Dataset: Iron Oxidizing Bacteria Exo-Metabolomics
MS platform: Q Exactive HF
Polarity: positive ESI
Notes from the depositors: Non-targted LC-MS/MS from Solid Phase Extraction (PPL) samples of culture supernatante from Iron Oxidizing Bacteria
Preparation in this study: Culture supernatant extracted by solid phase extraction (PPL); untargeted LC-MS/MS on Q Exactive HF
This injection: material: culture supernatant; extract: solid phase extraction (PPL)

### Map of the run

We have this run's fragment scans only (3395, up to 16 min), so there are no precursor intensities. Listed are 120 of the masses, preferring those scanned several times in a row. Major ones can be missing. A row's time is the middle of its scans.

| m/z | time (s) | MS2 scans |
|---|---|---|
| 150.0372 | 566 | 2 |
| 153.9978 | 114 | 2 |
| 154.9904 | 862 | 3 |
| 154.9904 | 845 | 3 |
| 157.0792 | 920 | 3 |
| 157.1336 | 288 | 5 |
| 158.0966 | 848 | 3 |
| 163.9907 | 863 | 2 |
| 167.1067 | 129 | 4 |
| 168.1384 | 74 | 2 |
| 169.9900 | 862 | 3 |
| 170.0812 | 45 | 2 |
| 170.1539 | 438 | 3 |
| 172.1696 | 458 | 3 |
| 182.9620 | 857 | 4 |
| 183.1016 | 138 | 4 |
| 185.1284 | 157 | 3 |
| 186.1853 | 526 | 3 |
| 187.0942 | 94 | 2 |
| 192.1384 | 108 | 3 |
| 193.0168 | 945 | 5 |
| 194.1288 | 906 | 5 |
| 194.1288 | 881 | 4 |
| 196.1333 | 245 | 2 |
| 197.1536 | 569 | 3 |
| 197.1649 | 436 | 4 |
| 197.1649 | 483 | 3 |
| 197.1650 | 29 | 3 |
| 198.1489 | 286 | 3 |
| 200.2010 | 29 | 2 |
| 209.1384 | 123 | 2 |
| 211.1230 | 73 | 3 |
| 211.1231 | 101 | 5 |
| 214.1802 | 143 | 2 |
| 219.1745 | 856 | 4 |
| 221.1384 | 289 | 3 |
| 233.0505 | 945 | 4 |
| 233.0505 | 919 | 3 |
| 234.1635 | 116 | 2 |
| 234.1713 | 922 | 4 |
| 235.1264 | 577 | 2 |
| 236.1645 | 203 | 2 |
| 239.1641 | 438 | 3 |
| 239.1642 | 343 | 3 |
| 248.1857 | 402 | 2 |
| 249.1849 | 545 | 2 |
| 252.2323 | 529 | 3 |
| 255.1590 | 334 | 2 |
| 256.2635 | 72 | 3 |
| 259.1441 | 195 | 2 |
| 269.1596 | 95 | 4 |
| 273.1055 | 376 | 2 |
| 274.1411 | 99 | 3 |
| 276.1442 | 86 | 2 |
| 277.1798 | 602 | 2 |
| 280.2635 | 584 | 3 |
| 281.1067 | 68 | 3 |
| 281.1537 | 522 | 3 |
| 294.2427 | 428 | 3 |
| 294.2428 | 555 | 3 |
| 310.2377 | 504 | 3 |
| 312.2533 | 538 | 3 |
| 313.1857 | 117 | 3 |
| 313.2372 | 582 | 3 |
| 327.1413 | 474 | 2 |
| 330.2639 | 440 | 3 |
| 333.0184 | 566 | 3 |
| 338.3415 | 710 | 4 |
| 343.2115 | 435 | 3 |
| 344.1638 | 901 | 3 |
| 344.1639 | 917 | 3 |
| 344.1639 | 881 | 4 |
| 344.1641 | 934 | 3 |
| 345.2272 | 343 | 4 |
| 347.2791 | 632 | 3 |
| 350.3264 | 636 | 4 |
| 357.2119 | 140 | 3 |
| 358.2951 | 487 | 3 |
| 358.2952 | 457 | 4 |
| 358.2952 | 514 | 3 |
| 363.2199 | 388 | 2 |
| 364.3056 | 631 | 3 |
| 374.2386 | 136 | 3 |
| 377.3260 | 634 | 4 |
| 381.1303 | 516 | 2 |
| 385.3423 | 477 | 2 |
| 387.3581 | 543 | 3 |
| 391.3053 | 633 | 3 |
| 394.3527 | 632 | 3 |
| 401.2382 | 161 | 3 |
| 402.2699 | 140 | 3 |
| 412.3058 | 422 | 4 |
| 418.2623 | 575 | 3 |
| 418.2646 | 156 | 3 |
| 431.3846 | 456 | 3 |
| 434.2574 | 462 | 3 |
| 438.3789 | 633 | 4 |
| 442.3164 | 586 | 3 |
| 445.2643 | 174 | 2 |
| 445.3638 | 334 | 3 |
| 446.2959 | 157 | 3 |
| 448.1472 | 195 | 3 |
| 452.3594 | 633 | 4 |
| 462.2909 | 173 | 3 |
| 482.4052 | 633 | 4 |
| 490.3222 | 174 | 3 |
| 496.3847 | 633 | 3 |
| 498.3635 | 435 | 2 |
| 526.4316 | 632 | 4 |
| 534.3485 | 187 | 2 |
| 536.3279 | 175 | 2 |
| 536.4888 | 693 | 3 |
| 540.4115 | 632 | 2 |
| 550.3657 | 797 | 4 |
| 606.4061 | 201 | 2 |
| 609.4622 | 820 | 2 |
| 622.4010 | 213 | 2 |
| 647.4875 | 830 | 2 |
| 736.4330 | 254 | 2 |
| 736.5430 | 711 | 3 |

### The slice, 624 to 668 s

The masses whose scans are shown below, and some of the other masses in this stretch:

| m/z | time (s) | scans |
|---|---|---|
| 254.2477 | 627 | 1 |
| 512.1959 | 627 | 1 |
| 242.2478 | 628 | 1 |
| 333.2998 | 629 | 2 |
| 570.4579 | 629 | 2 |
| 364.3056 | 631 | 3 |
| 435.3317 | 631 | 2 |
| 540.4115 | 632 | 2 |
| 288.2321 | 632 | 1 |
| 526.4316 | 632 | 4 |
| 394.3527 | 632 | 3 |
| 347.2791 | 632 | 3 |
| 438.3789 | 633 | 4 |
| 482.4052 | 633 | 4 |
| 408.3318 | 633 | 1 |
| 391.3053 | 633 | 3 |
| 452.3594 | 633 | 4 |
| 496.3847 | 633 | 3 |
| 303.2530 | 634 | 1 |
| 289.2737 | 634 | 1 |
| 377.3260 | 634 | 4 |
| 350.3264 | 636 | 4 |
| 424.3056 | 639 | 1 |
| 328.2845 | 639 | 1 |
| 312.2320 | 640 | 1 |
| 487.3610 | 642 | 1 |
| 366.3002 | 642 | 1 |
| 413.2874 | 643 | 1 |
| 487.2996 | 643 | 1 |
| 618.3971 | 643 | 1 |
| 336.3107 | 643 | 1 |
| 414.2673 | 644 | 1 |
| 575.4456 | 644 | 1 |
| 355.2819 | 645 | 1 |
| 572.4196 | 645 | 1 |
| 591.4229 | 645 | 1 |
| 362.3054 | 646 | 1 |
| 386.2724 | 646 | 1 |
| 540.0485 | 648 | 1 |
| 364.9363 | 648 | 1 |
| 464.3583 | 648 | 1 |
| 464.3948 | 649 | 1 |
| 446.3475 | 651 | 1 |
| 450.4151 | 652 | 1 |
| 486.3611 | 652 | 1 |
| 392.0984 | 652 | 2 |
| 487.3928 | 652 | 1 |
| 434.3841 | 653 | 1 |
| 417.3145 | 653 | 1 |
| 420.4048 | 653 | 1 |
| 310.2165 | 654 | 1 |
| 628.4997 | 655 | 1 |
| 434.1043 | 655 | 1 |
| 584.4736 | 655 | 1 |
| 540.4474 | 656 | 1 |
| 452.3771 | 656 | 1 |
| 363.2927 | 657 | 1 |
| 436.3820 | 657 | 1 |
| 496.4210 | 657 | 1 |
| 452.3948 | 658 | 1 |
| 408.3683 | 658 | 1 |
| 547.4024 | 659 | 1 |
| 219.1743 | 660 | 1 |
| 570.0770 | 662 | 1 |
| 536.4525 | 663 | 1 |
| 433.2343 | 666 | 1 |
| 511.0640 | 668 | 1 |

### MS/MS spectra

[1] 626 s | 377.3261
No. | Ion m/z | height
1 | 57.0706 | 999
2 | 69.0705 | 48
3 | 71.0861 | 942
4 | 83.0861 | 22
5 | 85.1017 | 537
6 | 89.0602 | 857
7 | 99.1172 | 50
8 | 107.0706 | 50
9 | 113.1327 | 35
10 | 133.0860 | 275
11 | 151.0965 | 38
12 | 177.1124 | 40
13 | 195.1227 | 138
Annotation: [M+H]+ of C21H44O5; a weak lead is 2-[2-[2-(2-tridecoxyethoxy)ethoxy]ethoxy]ethanol, CCCCCCCCCCCCCOCCOCCOCCOCCO or something close to it. (p = 0.58).
Peak formulas, by exact mass: 57.0706 C4H9+; 69.0705 C5H9+; 71.0861 C5H11+; 85.1017 C6H13+; 99.1172 C7H15+; 107.0706 C4H11O3+; 195.1227 C8H19O5+

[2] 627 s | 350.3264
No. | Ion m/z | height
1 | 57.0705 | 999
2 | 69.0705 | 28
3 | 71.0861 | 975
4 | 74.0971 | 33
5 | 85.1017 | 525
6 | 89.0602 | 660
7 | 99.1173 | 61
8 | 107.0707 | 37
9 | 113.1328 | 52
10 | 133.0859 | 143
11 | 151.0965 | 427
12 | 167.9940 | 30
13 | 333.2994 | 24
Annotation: [M+NH4]+ of C19H40O4; a weak lead is 2-[2-(2-tridecoxyethoxy)ethoxy]ethanol, CCCCCCCCCCCCCOCCOCCOCCO or something close to it. (p = 0.57).
Peak formulas, by exact mass: 57.0705 C4H9+; 71.0861 C5H11+; 85.1017 C6H13+; 99.1173 C7H15+; 113.1328 C8H17+; 151.0965 C6H15O4+

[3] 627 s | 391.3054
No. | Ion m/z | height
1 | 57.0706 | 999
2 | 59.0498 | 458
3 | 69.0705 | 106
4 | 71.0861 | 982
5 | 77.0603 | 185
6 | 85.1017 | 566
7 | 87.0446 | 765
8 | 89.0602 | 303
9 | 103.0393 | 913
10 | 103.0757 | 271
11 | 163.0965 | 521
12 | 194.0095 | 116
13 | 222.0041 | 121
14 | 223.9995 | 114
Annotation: Likely formula C21H42O6 ([M+H]+, ion C21H43O6+). (p = 0.89).
Peak formulas, by exact mass: 57.0706 C4H9+; 59.0498 C3H7O+; 69.0705 C5H9+; 71.0861 C5H11+; 77.0603 C3H9O2+; 85.1017 C6H13+; 87.0446 C4H7O2+; 103.0393 C4H7O3+; 103.0757 C5H11O2+; 163.0965 C7H15O4+
Candidates for C21H42O6 [M+H]+, with the chance of each: 2-[2-[2-(2-tridecoxyethoxy)ethoxy]ethoxy]acetic acid, CCCCCCCCCCCCCOCCOCCOCCOCC(=O)O 0.18; tridecyl 2-[2-[2-(2-hydroxyethoxy)ethoxy]ethoxy]acetate, CCCCCCCCCCCCCOC(=O)COCCOCCOCCO 0.09; not listed 0.73

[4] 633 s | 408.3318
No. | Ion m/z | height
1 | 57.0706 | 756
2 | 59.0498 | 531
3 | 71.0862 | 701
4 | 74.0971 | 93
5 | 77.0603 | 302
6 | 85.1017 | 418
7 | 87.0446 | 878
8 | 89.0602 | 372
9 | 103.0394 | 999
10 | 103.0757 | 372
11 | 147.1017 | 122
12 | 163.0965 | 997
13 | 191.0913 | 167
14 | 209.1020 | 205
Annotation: Elutes with scan 3, and the two masses fit one molecule, C21H42O6, as [M+H]+ there and [M+NH4]+ here. The ion is then C21H46NO6+.
Peak formulas, by exact mass: 57.0706 C4H9+; 59.0498 C3H7O+; 71.0862 C5H11+; 77.0603 C3H9O2+; 85.1017 C6H13+; 87.0446 C4H7O2+; 103.0394 C4H7O3+; 103.0757 C5H11O2+; 147.1017 C7H15O3+; 163.0965 C7H15O4+; 191.0913 C8H15O5+; 209.1020 C8H17O6+

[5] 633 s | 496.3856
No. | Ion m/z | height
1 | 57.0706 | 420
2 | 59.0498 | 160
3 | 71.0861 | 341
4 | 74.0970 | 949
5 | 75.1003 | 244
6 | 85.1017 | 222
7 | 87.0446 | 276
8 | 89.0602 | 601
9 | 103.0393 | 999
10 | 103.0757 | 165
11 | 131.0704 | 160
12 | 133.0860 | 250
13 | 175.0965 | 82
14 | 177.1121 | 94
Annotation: Composition C25H54NO8+; not identified further. (p = 0.93).
Peak formulas, by exact mass: 57.0706 C4H9+; 59.0498 C3H7O+; 71.0861 C5H11+; 85.1017 C6H13+; 87.0446 C4H7O2+; 89.0602 C4H9O2+; 103.0393 C4H7O3+; 103.0757 C5H11O2+; 131.0704 C6H11O3+; 133.0860 C6H13O3+; 175.0965 C8H15O4+; 177.1121 C8H17O4+

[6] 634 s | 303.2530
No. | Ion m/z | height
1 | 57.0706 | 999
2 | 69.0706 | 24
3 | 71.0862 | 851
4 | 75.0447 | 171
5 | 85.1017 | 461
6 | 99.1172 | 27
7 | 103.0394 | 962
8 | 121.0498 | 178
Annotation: Likely formula C17H34O4 ([M+H]+, ion C17H35O4+). (p = 0.93).
Peak formulas, by exact mass: 57.0706 C4H9+; 71.0862 C5H11+; 75.0447 C3H7O2+; 85.1017 C6H13+; 103.0394 C4H7O3+; 121.0498 C4H9O4+

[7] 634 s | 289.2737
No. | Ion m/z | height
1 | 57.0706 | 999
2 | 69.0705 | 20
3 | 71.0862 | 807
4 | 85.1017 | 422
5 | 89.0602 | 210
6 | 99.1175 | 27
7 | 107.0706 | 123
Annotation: Likely formula C17H36O3 ([M+H]+, ion C17H37O3+). (p = 0.99). Class: Organooxygen compounds.
Peak formulas, by exact mass: 57.0706 C4H9+; 71.0862 C5H11+; 85.1017 C6H13+; 107.0706 C4H11O3+
Candidates for C17H36O3 [M+H]+, with the chance of each: 2-(2-tridecoxyethoxy)ethanol, CCCCCCCCCCCCCOCCOCCO 0.27; not listed 0.73

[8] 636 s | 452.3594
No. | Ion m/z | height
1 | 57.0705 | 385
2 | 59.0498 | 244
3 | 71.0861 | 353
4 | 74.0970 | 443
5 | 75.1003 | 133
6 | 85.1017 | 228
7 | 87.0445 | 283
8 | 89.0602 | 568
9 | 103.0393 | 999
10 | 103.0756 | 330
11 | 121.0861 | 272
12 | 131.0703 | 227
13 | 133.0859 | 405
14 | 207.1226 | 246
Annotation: Composition C23H50NO7+; not identified further. (p = 0.99). Class: Carboxylic acids and derivatives.
Peak formulas, by exact mass: 57.0705 C4H9+; 59.0498 C3H7O+; 71.0861 C5H11+; 85.1017 C6H13+; 87.0445 C4H7O2+; 89.0602 C4H9O2+; 103.0393 C4H7O3+; 103.0756 C5H11O2+; 121.0861 C5H13O3+; 131.0703 C6H11O3+; 133.0859 C6H13O3+; 207.1226 C9H19O5+

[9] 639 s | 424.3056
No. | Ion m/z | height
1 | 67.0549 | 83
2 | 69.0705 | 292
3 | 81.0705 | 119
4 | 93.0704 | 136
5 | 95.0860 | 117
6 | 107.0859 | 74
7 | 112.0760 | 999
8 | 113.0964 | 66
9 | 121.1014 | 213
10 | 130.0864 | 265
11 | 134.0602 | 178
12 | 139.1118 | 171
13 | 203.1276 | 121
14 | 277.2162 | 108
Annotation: Ion formula probably C24H42NO5+. (p = 0.84).
Peak formulas, by exact mass: 67.0549 C5H7+; 69.0705 C5H9+; 81.0705 C6H9+; 93.0704 C7H9+; 95.0860 C7H11+; 107.0859 C8H11+; 112.0760 C6H10NO+; 113.0964 C7H13O+; 121.1014 C9H13+; 130.0864 C6H12NO2+; 134.0602 C8H8NO+; 139.1118 C9H15O+; 203.1276 C10H19O4+; 277.2162 C18H29O2+

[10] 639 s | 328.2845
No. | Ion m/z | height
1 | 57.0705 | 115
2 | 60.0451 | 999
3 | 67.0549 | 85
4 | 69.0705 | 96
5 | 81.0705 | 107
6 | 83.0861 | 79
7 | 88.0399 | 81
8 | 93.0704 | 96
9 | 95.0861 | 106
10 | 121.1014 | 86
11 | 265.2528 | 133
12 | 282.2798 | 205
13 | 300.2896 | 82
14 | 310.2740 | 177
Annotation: Composition C19H38NO3+; not identified further. (p = 1.00).
Peak formulas, by exact mass: 57.0705 C4H9+; 60.0451 C2H6NO+; 67.0549 C5H7+; 69.0705 C5H9+; 81.0705 C6H9+; 83.0861 C6H11+; 88.0399 C3H6NO2+; 93.0704 C7H9+; 95.0861 C7H11+; 121.1014 C9H13+; 265.2528 C18H33O+ loss of CH5NO2; 282.2798 C18H36NO+ loss of CH2O2; 300.2896 C18H38NO2+ loss of CO; 310.2740 C19H36NO2+ loss of H2O

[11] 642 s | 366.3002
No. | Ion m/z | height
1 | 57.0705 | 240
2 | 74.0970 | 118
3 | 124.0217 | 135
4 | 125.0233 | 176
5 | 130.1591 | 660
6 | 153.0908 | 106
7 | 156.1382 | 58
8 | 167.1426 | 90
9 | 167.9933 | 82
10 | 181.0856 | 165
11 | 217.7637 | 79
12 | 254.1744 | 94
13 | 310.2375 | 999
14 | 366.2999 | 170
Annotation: Likely formula C22H39NO3 ([M+H]+, ion C22H40NO3+). (p = 0.86).
Peak formulas, by exact mass: 57.0705 C4H9+; 74.0970 C4H12N+; 125.0233 C6H5O3+; 130.1591 C8H20N+; 153.0908 C9H13O2+; 156.1382 C9H18NO+; 167.1426 C11H19O+; 181.0856 C10H13O3+; 366.2999 precursor

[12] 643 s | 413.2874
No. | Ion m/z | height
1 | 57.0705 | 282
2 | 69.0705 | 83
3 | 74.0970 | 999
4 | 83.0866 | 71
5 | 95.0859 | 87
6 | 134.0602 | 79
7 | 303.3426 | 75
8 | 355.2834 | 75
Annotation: Composition C21H42NaO6+; not identified further. Another ion of the same compound would help confirm this.

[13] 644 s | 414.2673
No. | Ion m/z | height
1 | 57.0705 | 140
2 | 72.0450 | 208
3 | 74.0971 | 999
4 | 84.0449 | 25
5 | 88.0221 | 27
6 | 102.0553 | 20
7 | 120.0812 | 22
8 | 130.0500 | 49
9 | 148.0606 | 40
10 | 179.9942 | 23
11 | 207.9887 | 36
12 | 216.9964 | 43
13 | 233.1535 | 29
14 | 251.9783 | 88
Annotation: Ranked ion formulas (unconfirmed): C22H40NO4S+ 0.78. The first would be C22H39NO4S as [M+H]+. Under C22H40NO4S+: fragments: 130.0500 C5H8NO3+, 74.0971 C4H12N+, 72.0450 C3H6NO+, 57.0705 C4H9+.

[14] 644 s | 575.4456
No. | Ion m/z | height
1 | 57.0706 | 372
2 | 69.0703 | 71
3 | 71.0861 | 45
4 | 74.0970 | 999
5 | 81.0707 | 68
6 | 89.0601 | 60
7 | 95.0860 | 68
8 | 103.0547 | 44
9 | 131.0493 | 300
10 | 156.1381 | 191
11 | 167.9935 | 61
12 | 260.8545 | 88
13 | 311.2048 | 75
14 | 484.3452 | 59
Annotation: By mass alone: 95.0860 C7H11+, 89.0601 C4H9O2+, 74.0970 C4H12N+, 69.0703 C5H9+.

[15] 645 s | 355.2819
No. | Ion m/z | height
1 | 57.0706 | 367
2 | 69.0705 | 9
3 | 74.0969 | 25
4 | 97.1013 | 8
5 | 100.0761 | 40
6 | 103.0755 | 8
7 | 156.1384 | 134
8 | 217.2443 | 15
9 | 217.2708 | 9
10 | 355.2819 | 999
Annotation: [M+Na]+ of C19H40O4; a weak lead is 2-[2-(2-tridecoxyethoxy)ethoxy]ethanol, CCCCCCCCCCCCCOCCOCCOCCO or something close to it. Another ion of the same compound would help confirm this. (p = 0.59).
Peak formulas, by exact mass: 57.0706 C4H9+; 355.2819 precursor

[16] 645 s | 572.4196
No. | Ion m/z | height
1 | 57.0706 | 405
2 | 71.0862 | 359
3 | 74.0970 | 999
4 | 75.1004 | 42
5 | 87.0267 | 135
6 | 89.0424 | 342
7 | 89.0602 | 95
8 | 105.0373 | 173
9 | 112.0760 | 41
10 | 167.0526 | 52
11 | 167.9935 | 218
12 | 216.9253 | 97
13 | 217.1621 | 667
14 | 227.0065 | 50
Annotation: By mass alone: 89.0602 C4H9O2+, 74.0970 C4H12N+, 71.0862 C5H11+.

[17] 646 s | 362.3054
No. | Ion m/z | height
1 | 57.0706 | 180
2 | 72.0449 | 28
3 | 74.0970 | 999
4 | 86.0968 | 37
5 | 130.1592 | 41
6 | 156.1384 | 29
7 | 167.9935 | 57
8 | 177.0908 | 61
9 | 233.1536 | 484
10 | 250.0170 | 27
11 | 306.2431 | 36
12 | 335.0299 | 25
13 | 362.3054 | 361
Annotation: Composition C23H40NO2+; not identified further. (p = 1.00).
Peak formulas, by exact mass: 57.0706 C4H9+; 74.0970 C4H12N+; 130.1592 C8H20N+; 177.0908 C11H13O2+; 233.1536 C15H21O2+; 362.3054 precursor

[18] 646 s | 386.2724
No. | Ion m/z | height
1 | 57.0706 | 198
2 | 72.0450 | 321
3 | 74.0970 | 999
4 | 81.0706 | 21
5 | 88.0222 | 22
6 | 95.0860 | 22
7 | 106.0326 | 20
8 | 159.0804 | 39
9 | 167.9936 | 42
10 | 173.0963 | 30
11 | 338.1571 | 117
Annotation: Ranked ion formulas (unconfirmed): C21H40NO3S+ 0.88. The first would be C21H39NO3S as [M+H]+. Under C21H40NO3S+: peaks explained: 74.0970 C4H12N+, 72.0450 C3H6NO+, 57.0706 C4H9+.

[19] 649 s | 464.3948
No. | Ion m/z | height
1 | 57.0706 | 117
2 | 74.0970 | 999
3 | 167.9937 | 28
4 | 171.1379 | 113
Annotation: Ion formula probably C25H54NO6+. Another ion of the same compound would help confirm this. (p = 0.65).
Peak formulas, by exact mass: 57.0706 C4H9+; 74.0970 C4H12N+; 171.1379 C10H19O2+

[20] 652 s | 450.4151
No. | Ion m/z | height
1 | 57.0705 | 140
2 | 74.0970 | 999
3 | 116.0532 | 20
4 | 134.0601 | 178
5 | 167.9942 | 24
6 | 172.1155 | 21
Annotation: By mass alone: 134.0601 C8H8NO+, 74.0970 C4H12N+.

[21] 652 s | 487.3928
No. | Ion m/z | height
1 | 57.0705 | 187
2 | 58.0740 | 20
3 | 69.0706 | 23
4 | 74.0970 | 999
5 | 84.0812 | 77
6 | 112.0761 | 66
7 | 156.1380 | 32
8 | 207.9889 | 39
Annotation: Ranked ion formulas (unconfirmed): C27H55N2O3S+ 0.25. By mass alone: 112.0761 C6H10NO+, 84.0812 C5H10N+, 74.0970 C4H12N+.

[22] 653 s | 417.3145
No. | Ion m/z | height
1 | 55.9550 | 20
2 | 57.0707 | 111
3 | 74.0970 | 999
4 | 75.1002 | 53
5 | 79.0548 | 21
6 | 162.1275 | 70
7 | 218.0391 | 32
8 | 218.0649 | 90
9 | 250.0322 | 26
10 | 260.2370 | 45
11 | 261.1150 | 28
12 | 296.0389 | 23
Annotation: Ranked ion formulas (unconfirmed): C22H45N2O3S+ 0.18. By mass alone: 74.0970 C4H12N+.

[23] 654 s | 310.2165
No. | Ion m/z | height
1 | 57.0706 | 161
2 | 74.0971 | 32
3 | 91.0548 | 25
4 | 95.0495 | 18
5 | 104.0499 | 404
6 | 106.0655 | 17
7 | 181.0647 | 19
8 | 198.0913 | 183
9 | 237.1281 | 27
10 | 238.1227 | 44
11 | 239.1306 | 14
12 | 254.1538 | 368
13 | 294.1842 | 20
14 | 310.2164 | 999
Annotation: [M+H]+ of C21H27NO; best candidate, uncertain: 2,4-ditert-butyl-6-(phenyliminomethyl)phenol, CC(C)(C)c1cc(C=Nc2ccccc2)c(O)c(C(C)(C)C)c1. (p = 0.64).
Peak formulas, by exact mass: 57.0706 C4H9+; 74.0971 C4H12N+; 91.0548 C7H7+; 95.0495 C6H7O+; 104.0499 C7H6N+; 106.0655 C7H8N+; 181.0647 C13H9O+; 198.0913 C13H12NO+; 237.1281 C17H17O+ loss of C4H11N; 238.1227 C16H16NO+ loss of C5H12; 254.1538 C17H20NO+ loss of C4H8; 310.2164 precursor
Candidates for C21H27NO [M+H]+, with the chance of each: 2,4-ditert-butyl-6-(phenyliminomethyl)phenol, CC(C)(C)c1cc(C=Nc2ccccc2)c(O)c(C(C)(C)C)c1 0.64; 2,6-ditert-butyl-4-(phenyliminomethyl)phenol, CC(C)(C)c1cc(C=Nc2ccccc2)cc(C(C)(C)C)c1O 0.17; not listed 0.19

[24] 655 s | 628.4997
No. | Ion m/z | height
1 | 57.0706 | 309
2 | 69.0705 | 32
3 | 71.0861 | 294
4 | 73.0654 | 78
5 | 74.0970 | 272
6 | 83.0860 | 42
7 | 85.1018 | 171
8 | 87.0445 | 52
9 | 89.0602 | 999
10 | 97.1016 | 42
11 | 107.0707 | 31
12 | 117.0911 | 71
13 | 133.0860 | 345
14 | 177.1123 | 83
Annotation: Composition C32H70NO10+; not identified further. (p = 0.99).
Peak formulas, by exact mass: 57.0706 C4H9+; 71.0861 C5H11+; 73.0654 C4H9O+; 83.0860 C6H11+; 85.1018 C6H13+; 87.0445 C4H7O2+; 89.0602 C4H9O2+; 97.1016 C7H13+; 117.0911 C6H13O2+; 133.0860 C6H13O3+; 177.1123 C8H17O4+

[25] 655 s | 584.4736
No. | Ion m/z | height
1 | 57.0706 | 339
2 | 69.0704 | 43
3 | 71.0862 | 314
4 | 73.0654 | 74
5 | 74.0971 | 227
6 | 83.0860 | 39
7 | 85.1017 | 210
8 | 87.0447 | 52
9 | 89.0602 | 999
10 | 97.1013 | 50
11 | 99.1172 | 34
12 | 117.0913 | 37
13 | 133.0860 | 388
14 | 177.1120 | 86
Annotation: Composition C30H66NO9+; not identified further. (p = 1.00).
Peak formulas, by exact mass: 57.0706 C4H9+; 69.0704 C5H9+; 71.0862 C5H11+; 73.0654 C4H9O+; 85.1017 C6H13+; 87.0447 C4H7O2+; 89.0602 C4H9O2+; 97.1013 C7H13+; 133.0860 C6H13O3+; 177.1120 C8H17O4+

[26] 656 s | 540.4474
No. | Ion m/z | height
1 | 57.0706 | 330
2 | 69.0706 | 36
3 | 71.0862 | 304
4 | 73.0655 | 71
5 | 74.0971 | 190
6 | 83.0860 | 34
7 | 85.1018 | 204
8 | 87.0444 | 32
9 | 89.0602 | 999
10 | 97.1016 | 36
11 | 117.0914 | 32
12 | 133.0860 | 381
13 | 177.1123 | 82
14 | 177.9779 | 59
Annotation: Likely formula C28H58O8 ([M+NH4]+, ion C28H62NO8+). (p = 0.97).
Peak formulas, by exact mass: 57.0706 C4H9+; 71.0862 C5H11+; 73.0655 C4H9O+; 85.1018 C6H13+
Candidates for C28H58O8 [M+NH4]+, with the chance of each: CCCCCCCCCCCCCCOCCOCCOCCOCCOCCOCCOCCO 0.48; not listed 0.52

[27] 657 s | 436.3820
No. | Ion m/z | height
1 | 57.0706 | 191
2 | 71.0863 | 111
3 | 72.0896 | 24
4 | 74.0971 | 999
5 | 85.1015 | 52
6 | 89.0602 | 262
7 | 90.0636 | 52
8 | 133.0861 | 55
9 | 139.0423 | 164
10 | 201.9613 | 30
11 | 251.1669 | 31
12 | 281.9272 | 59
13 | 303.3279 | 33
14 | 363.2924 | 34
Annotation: By mass alone: 133.0861 C6H13O3+, 89.0602 C4H9O2+, 85.1015 C6H13+, 74.0971 C4H12N+.

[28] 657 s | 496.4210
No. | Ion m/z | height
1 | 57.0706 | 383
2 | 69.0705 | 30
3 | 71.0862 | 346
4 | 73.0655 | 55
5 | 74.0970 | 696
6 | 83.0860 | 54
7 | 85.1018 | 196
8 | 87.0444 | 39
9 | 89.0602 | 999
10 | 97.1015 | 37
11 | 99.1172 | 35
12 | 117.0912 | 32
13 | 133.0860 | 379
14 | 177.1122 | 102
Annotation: Composition C26H58NO7+; not identified further. (p = 0.96).
Peak formulas, by exact mass: 57.0706 C4H9+; 71.0862 C5H11+; 73.0655 C4H9O+; 83.0860 C6H11+; 85.1018 C6H13+

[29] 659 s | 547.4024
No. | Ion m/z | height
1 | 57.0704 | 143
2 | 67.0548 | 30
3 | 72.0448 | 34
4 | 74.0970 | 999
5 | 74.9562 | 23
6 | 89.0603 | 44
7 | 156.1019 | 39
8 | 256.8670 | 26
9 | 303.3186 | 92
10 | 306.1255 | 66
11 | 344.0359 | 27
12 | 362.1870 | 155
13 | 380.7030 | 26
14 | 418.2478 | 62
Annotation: Ranked ion formulas (unconfirmed): C32H56N2O3P+ 0.15. By mass alone: 74.0970 C4H12N+, 57.0704 C4H9+.

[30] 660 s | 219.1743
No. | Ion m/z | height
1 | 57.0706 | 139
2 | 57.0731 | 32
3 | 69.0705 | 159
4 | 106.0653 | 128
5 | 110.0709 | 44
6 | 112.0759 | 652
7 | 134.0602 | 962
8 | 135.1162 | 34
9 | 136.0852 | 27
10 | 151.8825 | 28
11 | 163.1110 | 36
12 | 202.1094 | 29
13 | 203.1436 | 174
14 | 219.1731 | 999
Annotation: By mass alone: 69.0705 C5H9+.

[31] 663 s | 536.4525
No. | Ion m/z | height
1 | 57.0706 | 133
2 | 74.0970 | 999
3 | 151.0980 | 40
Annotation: Ion formula probably C29H62NO7+. Another ion of the same compound would help confirm this. (p = 0.82).
Peak formulas, by exact mass: 57.0706 C4H9+; 74.0970 C4H12N+

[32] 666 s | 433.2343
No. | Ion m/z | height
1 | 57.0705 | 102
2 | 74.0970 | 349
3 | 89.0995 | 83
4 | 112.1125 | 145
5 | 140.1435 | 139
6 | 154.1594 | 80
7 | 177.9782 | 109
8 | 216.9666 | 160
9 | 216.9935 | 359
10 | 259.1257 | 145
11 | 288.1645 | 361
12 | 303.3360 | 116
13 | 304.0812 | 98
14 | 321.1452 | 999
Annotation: By mass alone: 154.1594 C10H20N+, 140.1435 C9H18N+, 112.1125 C7H14N+, 74.0970 C4H12N+.

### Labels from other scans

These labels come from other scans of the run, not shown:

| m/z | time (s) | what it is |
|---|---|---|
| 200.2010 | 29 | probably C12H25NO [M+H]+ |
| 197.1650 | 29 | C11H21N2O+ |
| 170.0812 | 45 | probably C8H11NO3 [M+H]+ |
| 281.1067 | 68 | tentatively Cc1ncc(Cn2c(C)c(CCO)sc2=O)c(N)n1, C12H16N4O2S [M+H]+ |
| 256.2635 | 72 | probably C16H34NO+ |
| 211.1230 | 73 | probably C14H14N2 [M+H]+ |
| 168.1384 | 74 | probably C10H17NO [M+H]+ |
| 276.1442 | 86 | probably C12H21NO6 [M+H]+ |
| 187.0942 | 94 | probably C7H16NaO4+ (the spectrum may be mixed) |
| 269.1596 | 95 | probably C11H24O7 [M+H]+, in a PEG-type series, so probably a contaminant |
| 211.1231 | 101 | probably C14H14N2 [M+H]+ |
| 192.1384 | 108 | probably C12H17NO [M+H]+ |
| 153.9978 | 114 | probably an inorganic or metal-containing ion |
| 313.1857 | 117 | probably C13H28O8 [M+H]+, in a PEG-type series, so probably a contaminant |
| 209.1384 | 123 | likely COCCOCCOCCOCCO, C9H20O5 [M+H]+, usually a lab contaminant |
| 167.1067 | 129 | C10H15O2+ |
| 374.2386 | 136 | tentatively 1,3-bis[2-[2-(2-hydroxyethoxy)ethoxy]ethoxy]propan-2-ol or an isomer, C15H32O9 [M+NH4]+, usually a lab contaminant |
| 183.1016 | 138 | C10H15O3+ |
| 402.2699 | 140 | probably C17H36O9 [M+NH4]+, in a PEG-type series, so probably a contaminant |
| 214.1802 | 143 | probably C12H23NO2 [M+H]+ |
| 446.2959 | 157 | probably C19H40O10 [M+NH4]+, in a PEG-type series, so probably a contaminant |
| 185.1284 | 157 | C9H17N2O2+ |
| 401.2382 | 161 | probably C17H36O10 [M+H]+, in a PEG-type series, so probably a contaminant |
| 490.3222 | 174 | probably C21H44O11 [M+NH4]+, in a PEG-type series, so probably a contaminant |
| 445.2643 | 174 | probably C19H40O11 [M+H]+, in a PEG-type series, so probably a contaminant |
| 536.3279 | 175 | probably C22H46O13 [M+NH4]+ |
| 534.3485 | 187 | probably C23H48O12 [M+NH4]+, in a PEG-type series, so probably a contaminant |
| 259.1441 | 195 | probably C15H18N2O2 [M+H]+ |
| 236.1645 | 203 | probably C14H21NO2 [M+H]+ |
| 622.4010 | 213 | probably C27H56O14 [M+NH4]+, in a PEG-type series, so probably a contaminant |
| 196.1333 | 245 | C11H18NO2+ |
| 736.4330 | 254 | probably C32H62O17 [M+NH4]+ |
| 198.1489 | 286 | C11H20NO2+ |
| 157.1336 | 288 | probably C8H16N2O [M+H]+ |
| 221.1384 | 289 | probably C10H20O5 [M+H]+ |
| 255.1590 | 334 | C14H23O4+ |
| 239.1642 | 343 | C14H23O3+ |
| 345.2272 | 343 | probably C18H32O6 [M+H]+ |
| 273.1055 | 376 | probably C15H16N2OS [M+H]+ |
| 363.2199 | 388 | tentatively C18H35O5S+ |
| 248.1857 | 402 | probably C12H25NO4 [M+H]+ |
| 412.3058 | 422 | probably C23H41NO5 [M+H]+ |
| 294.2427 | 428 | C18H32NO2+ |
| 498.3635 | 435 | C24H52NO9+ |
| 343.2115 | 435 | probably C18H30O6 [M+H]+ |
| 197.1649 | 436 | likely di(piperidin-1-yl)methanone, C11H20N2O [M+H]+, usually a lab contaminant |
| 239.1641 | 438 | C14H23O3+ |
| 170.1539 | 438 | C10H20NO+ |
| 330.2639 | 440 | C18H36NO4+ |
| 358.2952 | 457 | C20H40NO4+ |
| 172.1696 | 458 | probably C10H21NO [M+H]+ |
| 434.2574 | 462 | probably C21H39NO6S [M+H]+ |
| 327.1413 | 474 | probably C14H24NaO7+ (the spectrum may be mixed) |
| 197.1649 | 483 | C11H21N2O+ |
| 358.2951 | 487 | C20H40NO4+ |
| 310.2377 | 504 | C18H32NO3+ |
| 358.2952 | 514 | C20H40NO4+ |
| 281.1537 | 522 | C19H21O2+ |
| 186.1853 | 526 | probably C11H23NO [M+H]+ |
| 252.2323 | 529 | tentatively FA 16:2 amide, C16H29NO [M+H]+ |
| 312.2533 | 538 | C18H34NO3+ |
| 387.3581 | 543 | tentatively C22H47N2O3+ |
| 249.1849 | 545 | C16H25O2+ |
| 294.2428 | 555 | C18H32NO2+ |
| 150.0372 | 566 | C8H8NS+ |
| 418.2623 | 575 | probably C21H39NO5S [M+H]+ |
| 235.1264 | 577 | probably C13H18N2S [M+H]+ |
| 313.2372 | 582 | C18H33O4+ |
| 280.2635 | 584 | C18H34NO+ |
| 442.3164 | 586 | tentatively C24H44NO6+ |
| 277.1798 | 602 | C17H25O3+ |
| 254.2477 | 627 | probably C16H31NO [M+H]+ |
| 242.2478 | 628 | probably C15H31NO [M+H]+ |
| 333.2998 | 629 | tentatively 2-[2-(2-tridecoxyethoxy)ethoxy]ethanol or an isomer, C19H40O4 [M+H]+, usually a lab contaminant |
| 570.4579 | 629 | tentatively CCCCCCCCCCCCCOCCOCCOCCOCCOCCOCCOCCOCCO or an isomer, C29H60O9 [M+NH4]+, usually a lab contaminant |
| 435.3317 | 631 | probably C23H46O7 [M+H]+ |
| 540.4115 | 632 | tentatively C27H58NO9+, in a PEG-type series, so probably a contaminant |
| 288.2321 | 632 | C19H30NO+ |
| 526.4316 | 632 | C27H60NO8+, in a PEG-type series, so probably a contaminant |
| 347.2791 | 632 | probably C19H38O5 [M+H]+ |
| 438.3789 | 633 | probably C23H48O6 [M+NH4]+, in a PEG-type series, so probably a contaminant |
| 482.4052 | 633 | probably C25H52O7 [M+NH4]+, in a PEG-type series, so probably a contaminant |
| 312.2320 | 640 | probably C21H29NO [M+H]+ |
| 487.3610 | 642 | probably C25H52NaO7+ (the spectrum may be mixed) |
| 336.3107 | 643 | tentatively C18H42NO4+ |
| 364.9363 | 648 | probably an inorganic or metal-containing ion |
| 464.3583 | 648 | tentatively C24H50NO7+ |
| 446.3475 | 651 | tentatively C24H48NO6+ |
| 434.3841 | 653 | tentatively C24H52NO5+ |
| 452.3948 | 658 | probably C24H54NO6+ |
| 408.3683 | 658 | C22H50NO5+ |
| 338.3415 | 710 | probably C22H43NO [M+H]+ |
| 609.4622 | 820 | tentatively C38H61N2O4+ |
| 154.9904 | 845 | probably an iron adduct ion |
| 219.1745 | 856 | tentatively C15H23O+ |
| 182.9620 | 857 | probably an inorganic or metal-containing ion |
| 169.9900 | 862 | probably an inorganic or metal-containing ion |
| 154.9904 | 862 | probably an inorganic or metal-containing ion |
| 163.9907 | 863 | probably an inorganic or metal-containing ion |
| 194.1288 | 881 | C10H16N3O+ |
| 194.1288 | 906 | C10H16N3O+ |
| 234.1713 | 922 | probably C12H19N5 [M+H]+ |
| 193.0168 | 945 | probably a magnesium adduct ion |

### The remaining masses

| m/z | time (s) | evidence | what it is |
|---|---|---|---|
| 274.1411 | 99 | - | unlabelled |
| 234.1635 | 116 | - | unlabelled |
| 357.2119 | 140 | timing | probably [M+H]+ of the molecule that gives 374.2386 (C15H32O9), usually a lab contaminant |
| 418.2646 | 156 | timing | probably [M+NH4]+ of the molecule that gives 401.2382 (C17H36O10), in a PEG-type series, so probably a contaminant |
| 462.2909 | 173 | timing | probably [M+NH4]+ of the molecule that gives 445.2643 (C19H40O11), in a PEG-type series, so probably a contaminant |
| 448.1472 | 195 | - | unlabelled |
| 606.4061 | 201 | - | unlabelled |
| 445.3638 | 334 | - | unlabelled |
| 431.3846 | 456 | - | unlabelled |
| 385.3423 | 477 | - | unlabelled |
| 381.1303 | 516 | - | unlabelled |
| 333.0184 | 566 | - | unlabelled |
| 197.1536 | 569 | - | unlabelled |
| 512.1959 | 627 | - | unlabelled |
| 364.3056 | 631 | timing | probably [M+NH4]+ of the molecule that gives 347.2791 (C19H38O5) |
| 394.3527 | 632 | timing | probably [M+NH4]+ of the molecule that gives 377.3260 (C21H44O5), usually a lab contaminant |
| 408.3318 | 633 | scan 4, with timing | probably [M+NH4]+ of the molecule that gives 391.3053 (C21H42O6) |
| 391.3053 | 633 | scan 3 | probably C21H42O6 [M+H]+ |
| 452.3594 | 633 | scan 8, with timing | probably [M+NH4]+ of the molecule that gives 435.3317 (C23H46O7) |
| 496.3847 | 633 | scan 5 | C25H54NO8+, in a PEG-type series, so probably a contaminant |
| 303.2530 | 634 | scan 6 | probably C17H34O4 [M+H]+ |
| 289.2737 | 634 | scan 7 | probably C17H36O3 [M+H]+ |
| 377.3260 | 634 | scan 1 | tentatively 2-[2-[2-(2-tridecoxyethoxy)ethoxy]ethoxy]ethanol or an isomer, C21H44O5 [M+H]+, usually a lab contaminant |
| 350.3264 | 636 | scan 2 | tentatively 2-[2-(2-tridecoxyethoxy)ethoxy]ethanol or an isomer, C19H40O4 [M+NH4]+, usually a lab contaminant |
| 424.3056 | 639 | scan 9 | tentatively C24H42NO5+ |
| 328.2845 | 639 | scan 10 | C19H38NO3+ |
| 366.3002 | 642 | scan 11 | probably C22H39NO3 [M+H]+ |
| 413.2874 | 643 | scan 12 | probably C21H42NaO6+ |
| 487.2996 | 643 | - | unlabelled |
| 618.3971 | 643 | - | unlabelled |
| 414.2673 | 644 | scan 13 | unlabelled |
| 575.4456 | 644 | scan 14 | unlabelled |
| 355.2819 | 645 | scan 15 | tentatively 2-[2-(2-tridecoxyethoxy)ethoxy]ethanol or an isomer, C19H40O4 [M+Na]+, usually a lab contaminant |
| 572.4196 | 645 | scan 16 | unlabelled |
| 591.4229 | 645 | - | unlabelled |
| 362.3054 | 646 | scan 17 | C23H40NO2+ |
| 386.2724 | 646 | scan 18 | unlabelled |
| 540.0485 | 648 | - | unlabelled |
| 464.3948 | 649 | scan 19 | tentatively C25H54NO6+ |
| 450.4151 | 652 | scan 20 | unlabelled |
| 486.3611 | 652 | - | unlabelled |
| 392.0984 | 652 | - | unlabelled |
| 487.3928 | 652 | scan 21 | unlabelled |
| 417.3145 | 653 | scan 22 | unlabelled |
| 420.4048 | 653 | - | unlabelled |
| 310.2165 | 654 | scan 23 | tentatively 2,4-ditert-butyl-6-(phenyliminomethyl)phenol, C21H27NO [M+H]+ |
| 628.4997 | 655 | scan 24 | C32H70NO10+ |
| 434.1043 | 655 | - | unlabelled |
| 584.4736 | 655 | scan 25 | C30H66NO9+ |
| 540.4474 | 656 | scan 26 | probably C28H58O8 [M+NH4]+ |
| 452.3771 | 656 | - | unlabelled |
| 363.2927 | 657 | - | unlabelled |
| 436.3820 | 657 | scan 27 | unlabelled |
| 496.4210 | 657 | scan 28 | C26H58NO7+ |
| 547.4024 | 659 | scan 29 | unlabelled |
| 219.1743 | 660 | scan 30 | unlabelled |
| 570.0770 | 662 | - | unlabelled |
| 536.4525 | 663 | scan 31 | tentatively C29H62NO7+ |
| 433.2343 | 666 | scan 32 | unlabelled |
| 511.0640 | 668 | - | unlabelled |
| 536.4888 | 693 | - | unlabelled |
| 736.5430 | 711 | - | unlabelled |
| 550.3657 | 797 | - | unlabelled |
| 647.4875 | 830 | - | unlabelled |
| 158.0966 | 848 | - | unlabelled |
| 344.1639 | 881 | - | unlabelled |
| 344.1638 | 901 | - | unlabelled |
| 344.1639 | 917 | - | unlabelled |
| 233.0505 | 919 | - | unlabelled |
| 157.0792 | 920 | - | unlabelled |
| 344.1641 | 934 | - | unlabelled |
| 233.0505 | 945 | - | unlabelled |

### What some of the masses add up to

- At 136 s, 2 masses probably come from one molecule, tentatively 1,3-bis[2-[2-(2-hydroxyethoxy)ethoxy]ethoxy]propan-2-ol or an isomer (C15H32O9), usually a lab contaminant: 374.2386 [M+NH4]+ and 357.2119 [M+H]+.
- At 161 s, 2 masses probably come from one molecule, C17H36O10, in a PEG-type series, so probably a contaminant: 401.2382 [M+H]+ and 418.2646 [M+NH4]+.
- At 174 s, 2 masses probably come from one molecule, C19H40O11, in a PEG-type series, so probably a contaminant: 445.2643 [M+H]+ and 462.2909 [M+NH4]+.
- At 631 s, 2 masses probably come from one molecule, C23H46O7: 435.3317 [M+H]+ and 452.3594 [M+NH4]+.
- At 632 s, 2 masses probably come from one molecule, C19H38O5: 347.2791 [M+H]+ and 364.3056 [M+NH4]+.
- At 633 s, 2 masses probably come from one molecule, C21H42O6: 391.3053 [M+H]+ and 408.3318 [M+NH4]+.
- At 634 s, 2 masses probably come from one molecule, tentatively 2-[2-[2-(2-tridecoxyethoxy)ethoxy]ethoxy]ethanol or an isomer (C21H44O5), usually a lab contaminant: 377.3260 [M+H]+ and 394.3527 [M+NH4]+.